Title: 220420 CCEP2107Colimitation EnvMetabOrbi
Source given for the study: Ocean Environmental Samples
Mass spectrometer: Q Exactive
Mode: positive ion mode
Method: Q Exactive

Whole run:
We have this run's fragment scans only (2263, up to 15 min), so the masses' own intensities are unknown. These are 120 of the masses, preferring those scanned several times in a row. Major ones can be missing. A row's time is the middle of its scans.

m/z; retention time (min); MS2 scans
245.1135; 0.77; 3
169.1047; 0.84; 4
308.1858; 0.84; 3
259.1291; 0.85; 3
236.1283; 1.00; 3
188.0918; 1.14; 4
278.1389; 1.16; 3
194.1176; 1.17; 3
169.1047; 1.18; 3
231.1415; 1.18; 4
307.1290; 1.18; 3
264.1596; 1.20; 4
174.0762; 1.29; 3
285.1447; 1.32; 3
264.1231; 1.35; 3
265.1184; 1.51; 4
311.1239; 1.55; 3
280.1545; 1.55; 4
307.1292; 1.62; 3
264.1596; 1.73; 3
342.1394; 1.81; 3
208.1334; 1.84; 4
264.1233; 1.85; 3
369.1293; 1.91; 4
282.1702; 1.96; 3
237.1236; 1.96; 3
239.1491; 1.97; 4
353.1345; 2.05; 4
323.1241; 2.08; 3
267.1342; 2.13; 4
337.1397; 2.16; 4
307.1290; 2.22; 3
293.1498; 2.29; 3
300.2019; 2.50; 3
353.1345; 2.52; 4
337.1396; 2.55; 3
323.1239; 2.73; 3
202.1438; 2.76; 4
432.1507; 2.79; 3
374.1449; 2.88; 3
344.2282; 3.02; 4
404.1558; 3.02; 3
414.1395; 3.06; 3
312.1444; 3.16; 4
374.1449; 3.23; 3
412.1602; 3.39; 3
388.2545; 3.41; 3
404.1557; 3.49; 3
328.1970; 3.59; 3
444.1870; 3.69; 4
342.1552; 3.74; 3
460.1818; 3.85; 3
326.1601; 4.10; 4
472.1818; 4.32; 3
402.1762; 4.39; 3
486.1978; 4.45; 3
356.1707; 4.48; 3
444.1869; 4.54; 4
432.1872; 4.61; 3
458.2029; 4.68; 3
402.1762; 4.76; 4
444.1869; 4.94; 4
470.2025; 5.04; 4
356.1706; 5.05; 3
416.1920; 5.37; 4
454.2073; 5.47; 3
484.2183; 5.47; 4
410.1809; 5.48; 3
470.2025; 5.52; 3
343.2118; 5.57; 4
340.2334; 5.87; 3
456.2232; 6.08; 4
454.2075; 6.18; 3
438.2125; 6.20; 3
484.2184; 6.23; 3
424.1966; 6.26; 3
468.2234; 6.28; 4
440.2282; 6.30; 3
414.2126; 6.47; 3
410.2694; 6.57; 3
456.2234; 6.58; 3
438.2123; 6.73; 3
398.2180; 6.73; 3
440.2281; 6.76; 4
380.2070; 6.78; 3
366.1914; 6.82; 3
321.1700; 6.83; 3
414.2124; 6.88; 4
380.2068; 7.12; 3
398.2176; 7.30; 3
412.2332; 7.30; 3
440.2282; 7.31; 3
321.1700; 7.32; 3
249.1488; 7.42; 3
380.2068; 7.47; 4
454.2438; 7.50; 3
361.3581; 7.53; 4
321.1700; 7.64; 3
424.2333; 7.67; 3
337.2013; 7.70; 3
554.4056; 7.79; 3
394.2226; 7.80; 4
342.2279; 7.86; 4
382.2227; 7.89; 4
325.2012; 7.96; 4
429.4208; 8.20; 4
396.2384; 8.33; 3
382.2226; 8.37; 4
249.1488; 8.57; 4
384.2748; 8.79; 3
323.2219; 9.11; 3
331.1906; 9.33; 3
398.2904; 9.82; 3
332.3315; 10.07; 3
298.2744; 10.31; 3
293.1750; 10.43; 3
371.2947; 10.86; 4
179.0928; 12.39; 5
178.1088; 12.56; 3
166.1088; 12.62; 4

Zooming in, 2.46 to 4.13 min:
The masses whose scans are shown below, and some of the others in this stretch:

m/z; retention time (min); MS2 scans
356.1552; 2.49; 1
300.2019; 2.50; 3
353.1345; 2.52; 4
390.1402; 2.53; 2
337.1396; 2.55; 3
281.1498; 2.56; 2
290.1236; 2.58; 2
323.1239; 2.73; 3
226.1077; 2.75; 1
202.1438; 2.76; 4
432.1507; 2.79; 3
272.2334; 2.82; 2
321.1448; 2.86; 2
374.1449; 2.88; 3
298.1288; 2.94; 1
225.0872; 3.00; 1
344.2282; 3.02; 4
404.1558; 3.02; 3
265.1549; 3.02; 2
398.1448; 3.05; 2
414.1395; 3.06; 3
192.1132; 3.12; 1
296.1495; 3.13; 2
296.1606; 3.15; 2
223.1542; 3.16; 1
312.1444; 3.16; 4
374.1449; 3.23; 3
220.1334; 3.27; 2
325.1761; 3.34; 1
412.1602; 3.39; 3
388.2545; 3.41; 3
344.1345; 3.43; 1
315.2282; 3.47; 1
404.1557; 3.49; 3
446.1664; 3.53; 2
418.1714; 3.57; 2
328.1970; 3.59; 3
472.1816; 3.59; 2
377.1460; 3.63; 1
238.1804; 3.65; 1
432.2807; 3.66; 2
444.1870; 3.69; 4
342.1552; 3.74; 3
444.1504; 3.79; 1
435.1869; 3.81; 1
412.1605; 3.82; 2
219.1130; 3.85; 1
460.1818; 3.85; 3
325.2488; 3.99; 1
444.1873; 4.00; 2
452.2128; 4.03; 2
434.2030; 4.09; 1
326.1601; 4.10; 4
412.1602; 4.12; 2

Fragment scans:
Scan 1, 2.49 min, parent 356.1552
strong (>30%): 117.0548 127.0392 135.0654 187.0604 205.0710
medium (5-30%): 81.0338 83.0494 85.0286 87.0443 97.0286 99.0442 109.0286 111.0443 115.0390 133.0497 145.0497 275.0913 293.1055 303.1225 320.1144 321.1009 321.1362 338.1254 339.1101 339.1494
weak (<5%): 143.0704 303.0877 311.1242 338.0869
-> C13H26NO10+; most likely C13H22O10 as [M+NH4]+. No structure assigned. Estimated probability 1.00. Likely class: Glycerolipids.
Peak formulas, by exact mass: 81.0338 C5H5O+ | 83.0494 C5H7O+ | 85.0286 C4H5O2+ | 87.0443 C4H7O2+ | 97.0286 C5H5O2+ | 99.0442 C5H7O2+ | 109.0286 C6H5O2+ | 111.0443 C6H7O2+ | 115.0390 C5H7O3+ | 117.0548 C5H9O3+ | 127.0392 C6H7O3+ | 133.0497 C5H9O4+ | 135.0654 C5H11O4+ | 143.0704 C7H11O3+ | 145.0497 C6H9O4+ | 187.0604 C8H11O5+ | 205.0710 C8H13O6+

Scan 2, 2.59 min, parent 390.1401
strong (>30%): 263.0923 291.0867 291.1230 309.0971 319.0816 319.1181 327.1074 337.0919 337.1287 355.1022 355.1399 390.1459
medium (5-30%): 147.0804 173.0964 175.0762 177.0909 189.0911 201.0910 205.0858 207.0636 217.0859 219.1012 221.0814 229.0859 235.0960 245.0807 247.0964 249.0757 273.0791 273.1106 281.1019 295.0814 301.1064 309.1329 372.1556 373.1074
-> C16H24NO10+; most likely C16H20O10 as [M+NH4]+. No structure assigned. Estimated probability 0.99.
Peak formulas, by exact mass: 147.0804 C10H11O+ | 173.0964 C12H13O+ | 175.0762 C11H11O2+ | 177.0909 C11H13O2+ | 189.0911 C12H13O2+ | 201.0910 C13H13O2+ | 205.0858 C12H13O3+ | 217.0859 C13H13O3+ | 219.1012 C13H15O3+ | 221.0814 C12H13O4+ | 229.0859 C14H13O3+ | 235.0960 C13H15O4+ | 245.0807 C14H13O4+ | 247.0964 C14H15O4+ | 249.0757 C13H13O5+ | 263.0923 C14H15O5+ | 281.1019 C14H17O6+ | 291.0867 C15H15O6+ | 295.0814 C14H15O7+ | 309.0971 C15H17O7+ | 319.0816 C16H15O7+ | 327.1074 C15H19O8+ loss of CH5NO2 | 337.0919 C16H17O8+ loss of 2 H2O + NH3 | 355.1022 C16H19O9+ loss of H2O + NH3

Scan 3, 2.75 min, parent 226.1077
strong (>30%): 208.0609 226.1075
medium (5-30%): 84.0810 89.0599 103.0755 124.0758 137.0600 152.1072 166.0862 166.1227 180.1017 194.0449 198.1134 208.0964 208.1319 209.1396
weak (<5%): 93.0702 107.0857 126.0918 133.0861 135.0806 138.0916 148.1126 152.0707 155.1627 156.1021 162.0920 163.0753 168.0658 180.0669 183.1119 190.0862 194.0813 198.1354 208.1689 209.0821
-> C11H16NO4+; most likely C11H15NO4 as [M+H]+. No structure assigned. Estimated probability 0.84.
Peak formulas, by exact mass: 84.0810 C5H10N+ | 89.0599 C4H9O2+ | 93.0702 C7H9+ | 103.0755 C5H11O2+ | 107.0857 C8H11+ | 124.0758 C7H10NO+ | 126.0918 C7H12NO+ | 133.0861 C6H13O3+ loss of C5H3NO | 135.0806 C9H11O+ loss of C2H5NO3 | 137.0600 C8H9O2+ loss of C3H7NO2 | 138.0916 C8H12NO+ loss of C3H4O3 | 148.1126 C10H14N+ loss of CH2O4 | 152.0707 C8H10NO2+ loss of C3H6O2 | 152.1072 C9H14NO+ loss of C2H2O3 | 156.1021 C8H14NO2+ loss of C3H2O2 | 162.0920 C10H12NO+ loss of CH2O2 + H2O | 163.0753 C10H11O2+ loss of CH5NO2 | 166.0862 C9H12NO2+ loss of C2H4O2 | 168.0658 C8H10NO3+ loss of C3H6O | 180.1017 C10H14NO2+ loss of CH2O2 | 190.0862 C11H12NO2+ loss of 2 H2O | 194.0813 C10H12NO3+ loss of CH4O | 198.1134 C10H16NO3+ loss of CO | 208.0964 C11H14NO3+ loss of H2O | 226.1075 C11H16NO4+ (precursor)

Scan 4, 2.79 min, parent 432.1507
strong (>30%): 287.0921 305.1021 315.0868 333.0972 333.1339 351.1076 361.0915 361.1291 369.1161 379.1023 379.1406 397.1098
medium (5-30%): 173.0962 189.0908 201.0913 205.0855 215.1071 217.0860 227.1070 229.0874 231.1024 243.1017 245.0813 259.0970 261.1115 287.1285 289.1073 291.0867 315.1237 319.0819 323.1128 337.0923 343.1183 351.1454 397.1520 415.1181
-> C18H26NO11+; most likely C18H22O11 as [M+NH4]+. No structure assigned. Estimated probability 0.91.
Peak formulas, by exact mass: 173.0962 C12H13O+ | 189.0908 C12H13O2+ | 201.0913 C13H13O2+ | 205.0855 C12H13O3+ | 215.1071 C14H15O2+ | 217.0860 C13H13O3+ | 227.1070 C15H15O2+ | 231.1024 C14H15O3+ | 243.1017 C15H15O3+ | 259.0970 C15H15O4+ | 287.0921 C16H15O5+ | 287.1285 C17H19O4+ | 289.1073 C16H17O5+ | 291.0867 C15H15O6+ | 305.1021 C16H17O6+ | 315.0868 C17H15O6+ | 319.0819 C16H15O7+ | 323.1128 C16H19O7+ | 333.0972 C17H17O7+ | 337.0923 C16H17O8+ | 351.1076 C17H19O8+ | 361.0915 C18H17O8+ | 379.1023 C18H19O9+ loss of 2 H2O + NH3

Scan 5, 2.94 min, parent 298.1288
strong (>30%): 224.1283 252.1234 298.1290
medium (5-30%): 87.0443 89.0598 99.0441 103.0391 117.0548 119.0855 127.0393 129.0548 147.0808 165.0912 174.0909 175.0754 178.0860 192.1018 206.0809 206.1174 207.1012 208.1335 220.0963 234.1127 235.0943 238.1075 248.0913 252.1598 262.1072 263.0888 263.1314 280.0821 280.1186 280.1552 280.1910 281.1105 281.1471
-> C14H20NO6+; most likely C14H19NO6 as [M+H]+. No structure assigned. Estimated probability 0.85.
Peak formulas, by exact mass: 87.0443 C4H7O2+ | 89.0598 C4H9O2+ | 99.0441 C5H7O2+ | 103.0391 C4H7O3+ | 117.0548 C5H9O3+ | 119.0855 C9H11+ | 127.0393 C6H7O3+ | 129.0548 C6H9O3+ | 147.0808 C10H11O+ | 165.0912 C10H13O2+ | 174.0909 C11H12NO+ | 175.0754 C11H11O2+ | 178.0860 C10H12NO2+ | 192.1018 C11H14NO2+ | 206.0809 C11H12NO3+ loss of C3H8O3 | 206.1174 C12H16NO2+ loss of C2H4O4 | 207.1012 C12H15O3+ loss of C2H5NO3 | 208.1335 C12H18NO2+ loss of C2H2O4 | 220.0963 C12H14NO3+ loss of C2H6O3 | 224.1283 C12H18NO3+ loss of C2H2O3 | 234.1127 C13H16NO3+ loss of CH2O2 + H2O | 238.1075 C12H16NO4+ loss of C2H4O2 | 248.0913 C13H14NO4+ | 252.1234 C13H18NO4+ loss of CH2O2 | 262.1072 C14H16NO4+ loss of 2 H2O | 280.1186 C14H18NO5+ loss of H2O | 298.1290 C14H20NO6+ (precursor)

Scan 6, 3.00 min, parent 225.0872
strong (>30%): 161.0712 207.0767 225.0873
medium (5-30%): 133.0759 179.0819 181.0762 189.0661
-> C10H13N2O4+; most likely C10H12N2O4 as [M+H]+. No structure assigned. Estimated probability 0.92.
Peak formulas, by exact mass: 133.0759 C8H9N2+ loss of C2H4O4 | 161.0712 C9H9N2O+ loss of CH2O2 + H2O | 179.0819 C9H11N2O2+ loss of CH2O2 | 189.0661 C10H9N2O2+ loss of 2 H2O | 207.0767 C10H11N2O3+ loss of H2O | 225.0873 C10H13N2O4+ (precursor)
Ranked candidates for C10H12N2O4 [M+H]+: 23% 3-[5-(2-carboxyethyl)pyrazin-2-yl]propanoic acid, O=C(O)CCc1cnc(CCC(=O)O)cn1 | 77% not listed

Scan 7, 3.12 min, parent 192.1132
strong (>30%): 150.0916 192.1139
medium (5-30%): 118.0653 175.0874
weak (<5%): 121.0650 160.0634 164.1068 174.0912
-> C10H14N3O+; most likely C10H13N3O as [M+H]+. No structure assigned. Estimated probability 0.87.
Peak formulas, by exact mass: 118.0653 C8H8N+ loss of C2H6N2O | 121.0650 C8H9O+ loss of C2H5N3 | 150.0916 C9H12NO+ loss of CH2N2 | 175.0874 C10H11N2O+ loss of NH3 | 192.1139 C10H14N3O+ (precursor)
Ranked candidates for C10H13N3O [M+H]+: 23% 5-(4-methoxyphenyl)-4,5-dihydro-1H-imidazol-2-amine, COc1ccc(C2CN=C(N)N2)cc1 | 3% 5-(3-methoxyphenyl)-4,5-dihydro-1H-imidazol-2-amine, COc1cccc(C2CN=C(N)N2)c1 | 74% not listed

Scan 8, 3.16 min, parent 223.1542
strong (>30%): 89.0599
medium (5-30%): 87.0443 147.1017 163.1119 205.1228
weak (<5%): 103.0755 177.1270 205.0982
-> C10H23O5+; most likely C10H22O5 as [M+H]+. No structure assigned. Estimated probability 0.99. Likely class: Organooxygen compounds.
Peak formulas, by exact mass: 87.0443 C4H7O2+ | 89.0599 C4H9O2+ | 103.0755 C5H11O2+ | 147.1017 C7H15O3+ loss of C3H8O2
Ranked candidates for C10H22O5 [M+H]+: 8% CC(O)COC(C)COCCOCCO (in silico) | 5% 2-[2-[2-(2-hydroxyethoxy)ethoxy]propoxy]propan-1-ol, CC(CO)OCC(C)OCCOCCO | 4% CC(O)COCC(C)OCCOCCO (in silico) | 83% not listed

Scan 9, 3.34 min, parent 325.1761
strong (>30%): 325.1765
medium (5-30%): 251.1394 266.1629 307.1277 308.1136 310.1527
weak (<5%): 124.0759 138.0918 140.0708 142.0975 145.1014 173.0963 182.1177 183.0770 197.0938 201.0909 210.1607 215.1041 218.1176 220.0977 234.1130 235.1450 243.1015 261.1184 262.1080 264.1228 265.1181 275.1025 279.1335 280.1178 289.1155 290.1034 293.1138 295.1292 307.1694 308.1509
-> Best ion formula, uncertain: C16H25N2O5+. Estimated probability 0.69.
Peak formulas, by exact mass: 124.0759 C7H10NO+ | 138.0918 C8H12NO+ | 140.0708 C7H10NO2+ | 145.1014 C11H13+ | 173.0963 C12H13O+ | 182.1177 C10H16NO2+ | 183.0770 C8H11N2O3+ | 201.0909 C13H13O2+ | 218.1176 C13H16NO2+ | 220.0977 C12H14NO3+ | 234.1130 C13H16NO3+ loss of C3H9NO2 | 235.1450 C13H19N2O2+ loss of C3H6O3 | 243.1015 C15H15O3+ | 251.1394 C13H19N2O3+ loss of C3H6O2 | 262.1080 C14H16NO4+ | 264.1228 C14H18NO4+ loss of C2H7NO | 265.1181 C13H17N2O4+ loss of C3H8O | 266.1629 C14H22N2O3+• | 279.1335 C14H19N2O4+ loss of C2H6O | 280.1178 C14H18NO5+ loss of C2H7N | 295.1292 C14H19N2O5+ loss of C2H6 | 310.1527 C15H22N2O5+• | 325.1765 C16H25N2O5+ (precursor)

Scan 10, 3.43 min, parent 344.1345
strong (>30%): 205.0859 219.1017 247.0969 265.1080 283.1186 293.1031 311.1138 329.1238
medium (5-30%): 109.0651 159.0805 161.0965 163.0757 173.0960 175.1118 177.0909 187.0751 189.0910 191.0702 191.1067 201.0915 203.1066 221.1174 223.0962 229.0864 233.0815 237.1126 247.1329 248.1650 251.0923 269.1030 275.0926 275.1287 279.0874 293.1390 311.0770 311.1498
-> Best ion formula, uncertain: C15H22NO8+. Estimated probability 0.64.
Peak formulas, by exact mass: 109.0651 C7H9O+ | 159.0805 C11H11O+ | 161.0965 C11H13O+ | 163.0757 C10H11O2+ | 173.0960 C12H13O+ | 175.1118 C12H15O+ | 177.0909 C11H13O2+ | 187.0751 C12H11O2+ | 189.0910 C12H13O2+ | 191.0702 C11H11O3+ | 191.1067 C12H15O2+ | 201.0915 C13H13O2+ | 203.1066 C13H15O2+ | 205.0859 C12H13O3+ | 219.1017 C13H15O3+ | 221.1174 C13H17O3+ | 223.0962 C12H15O4+ | 229.0864 C14H13O3+ | 233.0815 C13H13O4+ | 237.1126 C13H17O4+ | 247.0969 C14H15O4+ | 251.0923 C13H15O5+ loss of C2H7NO3 | 265.1080 C14H17O5+ loss of CH5NO3 | 269.1030 C13H17O6+ loss of C2H5NO2 | 279.0874 C14H15O6+ | 283.1186 C14H19O6+ loss of CH3NO2

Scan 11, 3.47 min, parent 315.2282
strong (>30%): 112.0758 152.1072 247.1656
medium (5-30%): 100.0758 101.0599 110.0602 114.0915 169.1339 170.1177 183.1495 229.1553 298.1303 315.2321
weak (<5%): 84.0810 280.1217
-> Neutral losses: C5H8 to 247.1656. Formula candidates: C16H31N2O4+ 0.52. If right, neutral C16H30N2O4, [M+H]+. Assuming C16H31N2O4+: fragment formulas: 247.1656 C11H23N2O4+, 229.1553 C11H21N2O3+, 183.1495 C10H19N2O+, 170.1177 C9H16NO2+, 169.1339 C9H17N2O+, 152.1072 C9H14NO+, 114.0915 C6H12NO+, 112.0758 C6H10NO+, 110.0602 C6H8NO+, 101.0599 C5H9O2+, 100.0758 C5H10NO+, 84.0810 C5H10N+. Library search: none.

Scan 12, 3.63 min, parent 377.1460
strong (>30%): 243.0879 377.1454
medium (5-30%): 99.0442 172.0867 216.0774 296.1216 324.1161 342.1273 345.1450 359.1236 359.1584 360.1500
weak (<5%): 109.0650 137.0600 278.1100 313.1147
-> [M+H]+ of C17H20N4O6; best candidate, uncertain: Riboflavin, Cc1cc2nc3c(=O)[nH]c(=O)nc-3n(CC(O)C(O)C(O)CO)c2cc1C. Estimated probability 0.56. Likely class: Pteridines and derivatives.
Peak formulas, by exact mass: 99.0442 C5H7O2+ | 109.0650 C7H9O+ | 137.0600 C8H9O2+ | 172.0867 C10H10N3+ | 216.0774 C11H10N3O2+ | 243.0879 C12H11N4O2+ | 313.1147 C12H17N4O6+ loss of C5H4 | 377.1454 C17H21N4O6+ (precursor)
Ranked candidates for C17H20N4O6 [M+H]+: 56% Riboflavin, Cc1cc2nc3c(=O)[nH]c(=O)nc-3n(CC(O)C(O)C(O)CO)c2cc1C | 5% Cc1ccc2c(nc3c(=O)[nH]c(=O)nc-3n2CC(O)C(O)C(O)CO)c1C | 39% not listed

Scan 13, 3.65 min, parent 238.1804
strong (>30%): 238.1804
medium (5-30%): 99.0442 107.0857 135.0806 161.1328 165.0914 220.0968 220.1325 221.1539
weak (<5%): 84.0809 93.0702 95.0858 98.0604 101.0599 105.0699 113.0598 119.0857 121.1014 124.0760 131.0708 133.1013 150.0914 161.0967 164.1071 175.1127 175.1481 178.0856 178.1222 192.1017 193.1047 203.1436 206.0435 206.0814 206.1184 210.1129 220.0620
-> C14H24NO2+; most likely C14H23NO2 as [M+H]+. No structure assigned. Estimated probability 0.71.
Peak formulas, by exact mass: 84.0809 C5H10N+ | 93.0702 C7H9+ | 95.0858 C7H11+ | 98.0604 C5H8NO+ | 99.0442 C5H7O2+ | 101.0599 C5H9O2+ | 105.0699 C8H9+ | 107.0857 C8H11+ | 113.0598 C6H9O2+ | 119.0857 C9H11+ | 121.1014 C9H13+ | 124.0760 C7H10NO+ | 133.1013 C10H13+ | 135.0806 C9H11O+ | 150.0914 C9H12NO+ loss of C5H12O | 161.0967 C11H13O+ | 161.1328 C12H17+ loss of C2H7NO2 | 164.1071 C10H14NO+ loss of C4H10O | 165.0914 C10H13O2+ loss of C4H11N | 175.1127 C12H15O+ | 175.1481 C13H19+ loss of CH5NO2 | 178.1222 C11H16NO+ loss of C3H8O | 203.1436 C14H19O+ loss of H2O + NH3 | 221.1539 C14H21O2+ loss of NH3 | 238.1804 C14H24NO2+ (precursor)

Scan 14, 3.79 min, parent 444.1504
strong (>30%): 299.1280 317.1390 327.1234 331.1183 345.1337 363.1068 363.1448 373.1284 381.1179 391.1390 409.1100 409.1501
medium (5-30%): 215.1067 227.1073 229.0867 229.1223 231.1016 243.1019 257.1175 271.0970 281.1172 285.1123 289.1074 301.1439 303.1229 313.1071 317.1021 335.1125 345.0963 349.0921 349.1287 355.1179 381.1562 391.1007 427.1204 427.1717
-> C19H26NO11+; most likely C19H22O11 as [M+NH4]+. No structure assigned.

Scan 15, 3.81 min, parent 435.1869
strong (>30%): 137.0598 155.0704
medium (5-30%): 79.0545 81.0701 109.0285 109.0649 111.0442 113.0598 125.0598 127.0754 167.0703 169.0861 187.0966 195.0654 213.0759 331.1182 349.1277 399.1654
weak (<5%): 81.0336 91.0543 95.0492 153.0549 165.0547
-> Formula C19H30O11 ([M+H]+), rings plus double bonds: 5. No structure assigned.
Peak formulas, by exact mass: 79.0545 C6H7+ | 81.0336 C5H5O+ | 81.0701 C6H9+ | 91.0543 C7H7+ | 95.0492 C6H7O+ | 109.0285 C6H5O2+ | 109.0649 C7H9O+ | 111.0442 C6H7O2+ | 113.0598 C6H9O2+ | 125.0598 C7H9O2+ | 127.0754 C7H11O2+ | 137.0598 C8H9O2+ | 153.0549 C8H9O3+ | 155.0704 C8H11O3+ | 165.0547 C9H9O3+ | 167.0703 C9H11O3+ | 169.0861 C9H13O3+ | 187.0966 C9H15O4+ | 195.0654 C10H11O4+ | 213.0759 C10H13O5+ | 331.1182 C18H19O6+ | 349.1277 C18H21O7+ | 399.1654 C19H27O9+ loss of 2 H2O

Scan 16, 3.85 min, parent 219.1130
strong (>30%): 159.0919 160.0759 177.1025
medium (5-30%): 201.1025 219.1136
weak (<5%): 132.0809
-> C12H15N2O2+; most likely C12H14N2O2 as [M+H]+. No structure assigned. Estimated probability 1.00. Likely class: Indoles and derivatives.
Peak formulas, by exact mass: 132.0809 C9H10N+ loss of C3H5NO2 | 159.0919 C10H11N2+ loss of C2H4O2 | 160.0759 C10H10NO+ loss of C2H5NO | 177.1025 C10H13N2O+ loss of C2H2O | 201.1025 C12H13N2O+ loss of H2O | 219.1136 C12H15N2O2+ (precursor)
Ranked candidates for C12H14N2O2 [M+H]+: 11% N-Acetylserotonin, CC(=O)NCCc1c[nH]c2ccc(O)cc12 | 3% 3a-acetoxyl-1,2,3,3a,8,8a-hexahydropyrrolo-[2,3-b]indol, CC(=O)OC12CCNC1Nc1ccccc12 | 86% not listed

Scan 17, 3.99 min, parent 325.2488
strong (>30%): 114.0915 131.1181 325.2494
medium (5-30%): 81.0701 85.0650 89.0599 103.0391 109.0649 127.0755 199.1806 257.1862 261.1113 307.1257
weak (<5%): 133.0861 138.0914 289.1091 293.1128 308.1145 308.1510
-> Ion formula C18H33N2O3+; adduct and structure open. Estimated probability 1.00.
Peak formulas, by exact mass: 81.0701 C6H9+ | 85.0650 C5H9O+ | 103.0391 C4H7O3+ | 109.0649 C7H9O+ | 114.0915 C6H12NO+ | 127.0755 C7H11O2+ | 131.1181 C6H15N2O+ | 138.0914 C8H12NO+ | 199.1806 C11H23N2O+ | 257.1862 C13H25N2O3+ loss of C5H8 | 325.2494 C18H33N2O3+ (precursor)

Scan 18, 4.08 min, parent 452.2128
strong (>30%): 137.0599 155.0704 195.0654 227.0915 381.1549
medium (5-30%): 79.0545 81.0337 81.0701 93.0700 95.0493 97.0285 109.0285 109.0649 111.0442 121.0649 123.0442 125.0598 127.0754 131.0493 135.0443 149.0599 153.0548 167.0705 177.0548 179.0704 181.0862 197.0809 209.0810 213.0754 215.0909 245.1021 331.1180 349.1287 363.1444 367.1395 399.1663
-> C19H34NO11+; most likely C19H30O11 as [M+NH4]+. No structure assigned. Estimated probability 1.00.
Peak formulas, by exact mass: 79.0545 C6H7+ | 81.0337 C5H5O+ | 81.0701 C6H9+ | 93.0700 C7H9+ | 95.0493 C6H7O+ | 97.0285 C5H5O2+ | 109.0285 C6H5O2+ | 109.0649 C7H9O+ | 111.0442 C6H7O2+ | 121.0649 C8H9O+ | 123.0442 C7H7O2+ | 125.0598 C7H9O2+ | 127.0754 C7H11O2+ | 131.0493 C9H7O+ | 135.0443 C8H7O2+ | 137.0599 C8H9O2+ | 149.0599 C9H9O2+ | 153.0548 C8H9O3+ | 155.0704 C8H11O3+ | 167.0705 C9H11O3+ | 177.0548 C10H9O3+ | 179.0704 C10H11O3+ | 181.0862 C10H13O3+ | 195.0654 C10H11O4+ | 197.0809 C10H13O4+ | 209.0810 C11H13O4+ | 213.0754 C10H13O5+ | 215.0909 C10H15O5+ | 227.0915 C11H15O5+ | 245.1021 C11H17O6+ | 349.1287 C18H21O7+ | 363.1444 C19H23O7+ | 367.1395 C18H23O8+ | 381.1549 C19H25O8+ | 399.1663 C19H27O9+ loss of 2 H2O + NH3

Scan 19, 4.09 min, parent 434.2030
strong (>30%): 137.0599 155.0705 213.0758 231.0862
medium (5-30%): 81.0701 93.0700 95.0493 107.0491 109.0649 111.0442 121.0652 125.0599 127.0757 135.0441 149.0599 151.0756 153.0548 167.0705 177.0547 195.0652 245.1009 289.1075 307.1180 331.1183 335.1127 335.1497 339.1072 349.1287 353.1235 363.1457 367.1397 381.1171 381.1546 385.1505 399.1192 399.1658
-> C19H32NO10+; most likely C19H28O10 as [M+NH4]+. No structure assigned. Estimated probability 0.90.
Peak formulas, by exact mass: 81.0701 C6H9+ | 93.0700 C7H9+ | 95.0493 C6H7O+ | 107.0491 C7H7O+ | 109.0649 C7H9O+ | 111.0442 C6H7O2+ | 121.0652 C8H9O+ | 125.0599 C7H9O2+ | 127.0757 C7H11O2+ | 135.0441 C8H7O2+ | 137.0599 C8H9O2+ | 149.0599 C9H9O2+ | 151.0756 C9H11O2+ | 153.0548 C8H9O3+ | 155.0705 C8H11O3+ | 167.0705 C9H11O3+ | 177.0547 C10H9O3+ | 195.0652 C10H11O4+ | 213.0758 C10H13O5+ | 231.0862 C10H15O6+ | 289.1075 C16H17O5+ | 307.1180 C16H19O6+ | 331.1183 C18H19O6+ | 335.1127 C17H19O7+ | 335.1497 C18H23O6+ | 339.1072 C16H19O8+ | 349.1287 C18H21O7+ | 353.1235 C17H21O8+ | 367.1397 C18H23O8+ | 381.1546 C19H25O8+ loss of 2 H2O + NH3 | 385.1505 C18H25O9+ | 399.1658 C19H27O9+ loss of H2O + NH3

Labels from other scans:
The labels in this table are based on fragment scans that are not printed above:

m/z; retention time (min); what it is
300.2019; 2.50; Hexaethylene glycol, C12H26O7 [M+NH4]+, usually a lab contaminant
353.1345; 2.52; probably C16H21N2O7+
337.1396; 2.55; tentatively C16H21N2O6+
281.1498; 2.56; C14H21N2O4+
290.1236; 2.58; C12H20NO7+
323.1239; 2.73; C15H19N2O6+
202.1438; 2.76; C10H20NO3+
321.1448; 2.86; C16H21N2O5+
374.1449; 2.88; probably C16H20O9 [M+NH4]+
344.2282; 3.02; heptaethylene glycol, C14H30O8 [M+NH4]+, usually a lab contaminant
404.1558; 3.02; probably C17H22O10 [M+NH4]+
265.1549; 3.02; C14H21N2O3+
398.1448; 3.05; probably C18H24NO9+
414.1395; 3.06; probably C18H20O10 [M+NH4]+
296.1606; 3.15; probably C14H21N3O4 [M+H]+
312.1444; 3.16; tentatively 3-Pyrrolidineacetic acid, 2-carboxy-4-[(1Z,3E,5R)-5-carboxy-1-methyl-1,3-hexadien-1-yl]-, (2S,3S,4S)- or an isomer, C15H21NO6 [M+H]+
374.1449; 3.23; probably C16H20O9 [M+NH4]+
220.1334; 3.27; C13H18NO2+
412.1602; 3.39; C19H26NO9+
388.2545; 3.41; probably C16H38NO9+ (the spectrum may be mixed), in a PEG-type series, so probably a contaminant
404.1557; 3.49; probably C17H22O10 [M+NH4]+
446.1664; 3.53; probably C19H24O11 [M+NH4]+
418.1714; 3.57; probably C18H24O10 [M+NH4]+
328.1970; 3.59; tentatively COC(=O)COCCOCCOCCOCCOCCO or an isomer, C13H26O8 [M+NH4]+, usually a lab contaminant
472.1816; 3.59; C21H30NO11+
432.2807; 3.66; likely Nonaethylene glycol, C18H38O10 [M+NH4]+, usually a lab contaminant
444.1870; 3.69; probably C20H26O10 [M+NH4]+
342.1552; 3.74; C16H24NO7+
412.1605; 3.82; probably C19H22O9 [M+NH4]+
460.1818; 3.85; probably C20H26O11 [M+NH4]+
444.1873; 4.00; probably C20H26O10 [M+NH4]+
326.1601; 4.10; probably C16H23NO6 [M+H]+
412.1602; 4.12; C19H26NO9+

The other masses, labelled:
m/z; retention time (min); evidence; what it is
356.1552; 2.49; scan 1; probably C13H22O10 [M+NH4]+
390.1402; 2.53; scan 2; probably C16H20O10 [M+NH4]+
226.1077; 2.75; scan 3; probably C11H15NO4 [M+H]+
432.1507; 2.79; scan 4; probably C18H22O11 [M+NH4]+
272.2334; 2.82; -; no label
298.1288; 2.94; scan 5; probably C14H19NO6 [M+H]+
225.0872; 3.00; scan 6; probably C10H12N2O4 [M+H]+
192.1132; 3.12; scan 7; probably C10H13N3O [M+H]+
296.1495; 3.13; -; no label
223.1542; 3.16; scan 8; probably C10H22O5 [M+H]+
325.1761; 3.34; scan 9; tentatively C16H25N2O5+
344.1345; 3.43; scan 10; tentatively C15H22NO8+
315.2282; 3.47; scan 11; no label
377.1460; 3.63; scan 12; tentatively Riboflavin, C17H20N4O6 [M+H]+
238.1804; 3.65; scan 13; probably C14H23NO2 [M+H]+
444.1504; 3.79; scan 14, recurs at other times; probably C19H22O11 [M+NH4]+ (perhaps background, or a peak's tail)
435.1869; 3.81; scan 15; probably C19H30O11 [M+H]+
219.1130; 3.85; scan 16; probably C12H14N2O2 [M+H]+
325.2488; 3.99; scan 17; C18H33N2O3+
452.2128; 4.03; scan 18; probably C19H30O11 [M+NH4]+
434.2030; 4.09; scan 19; probably C19H28O10 [M+NH4]+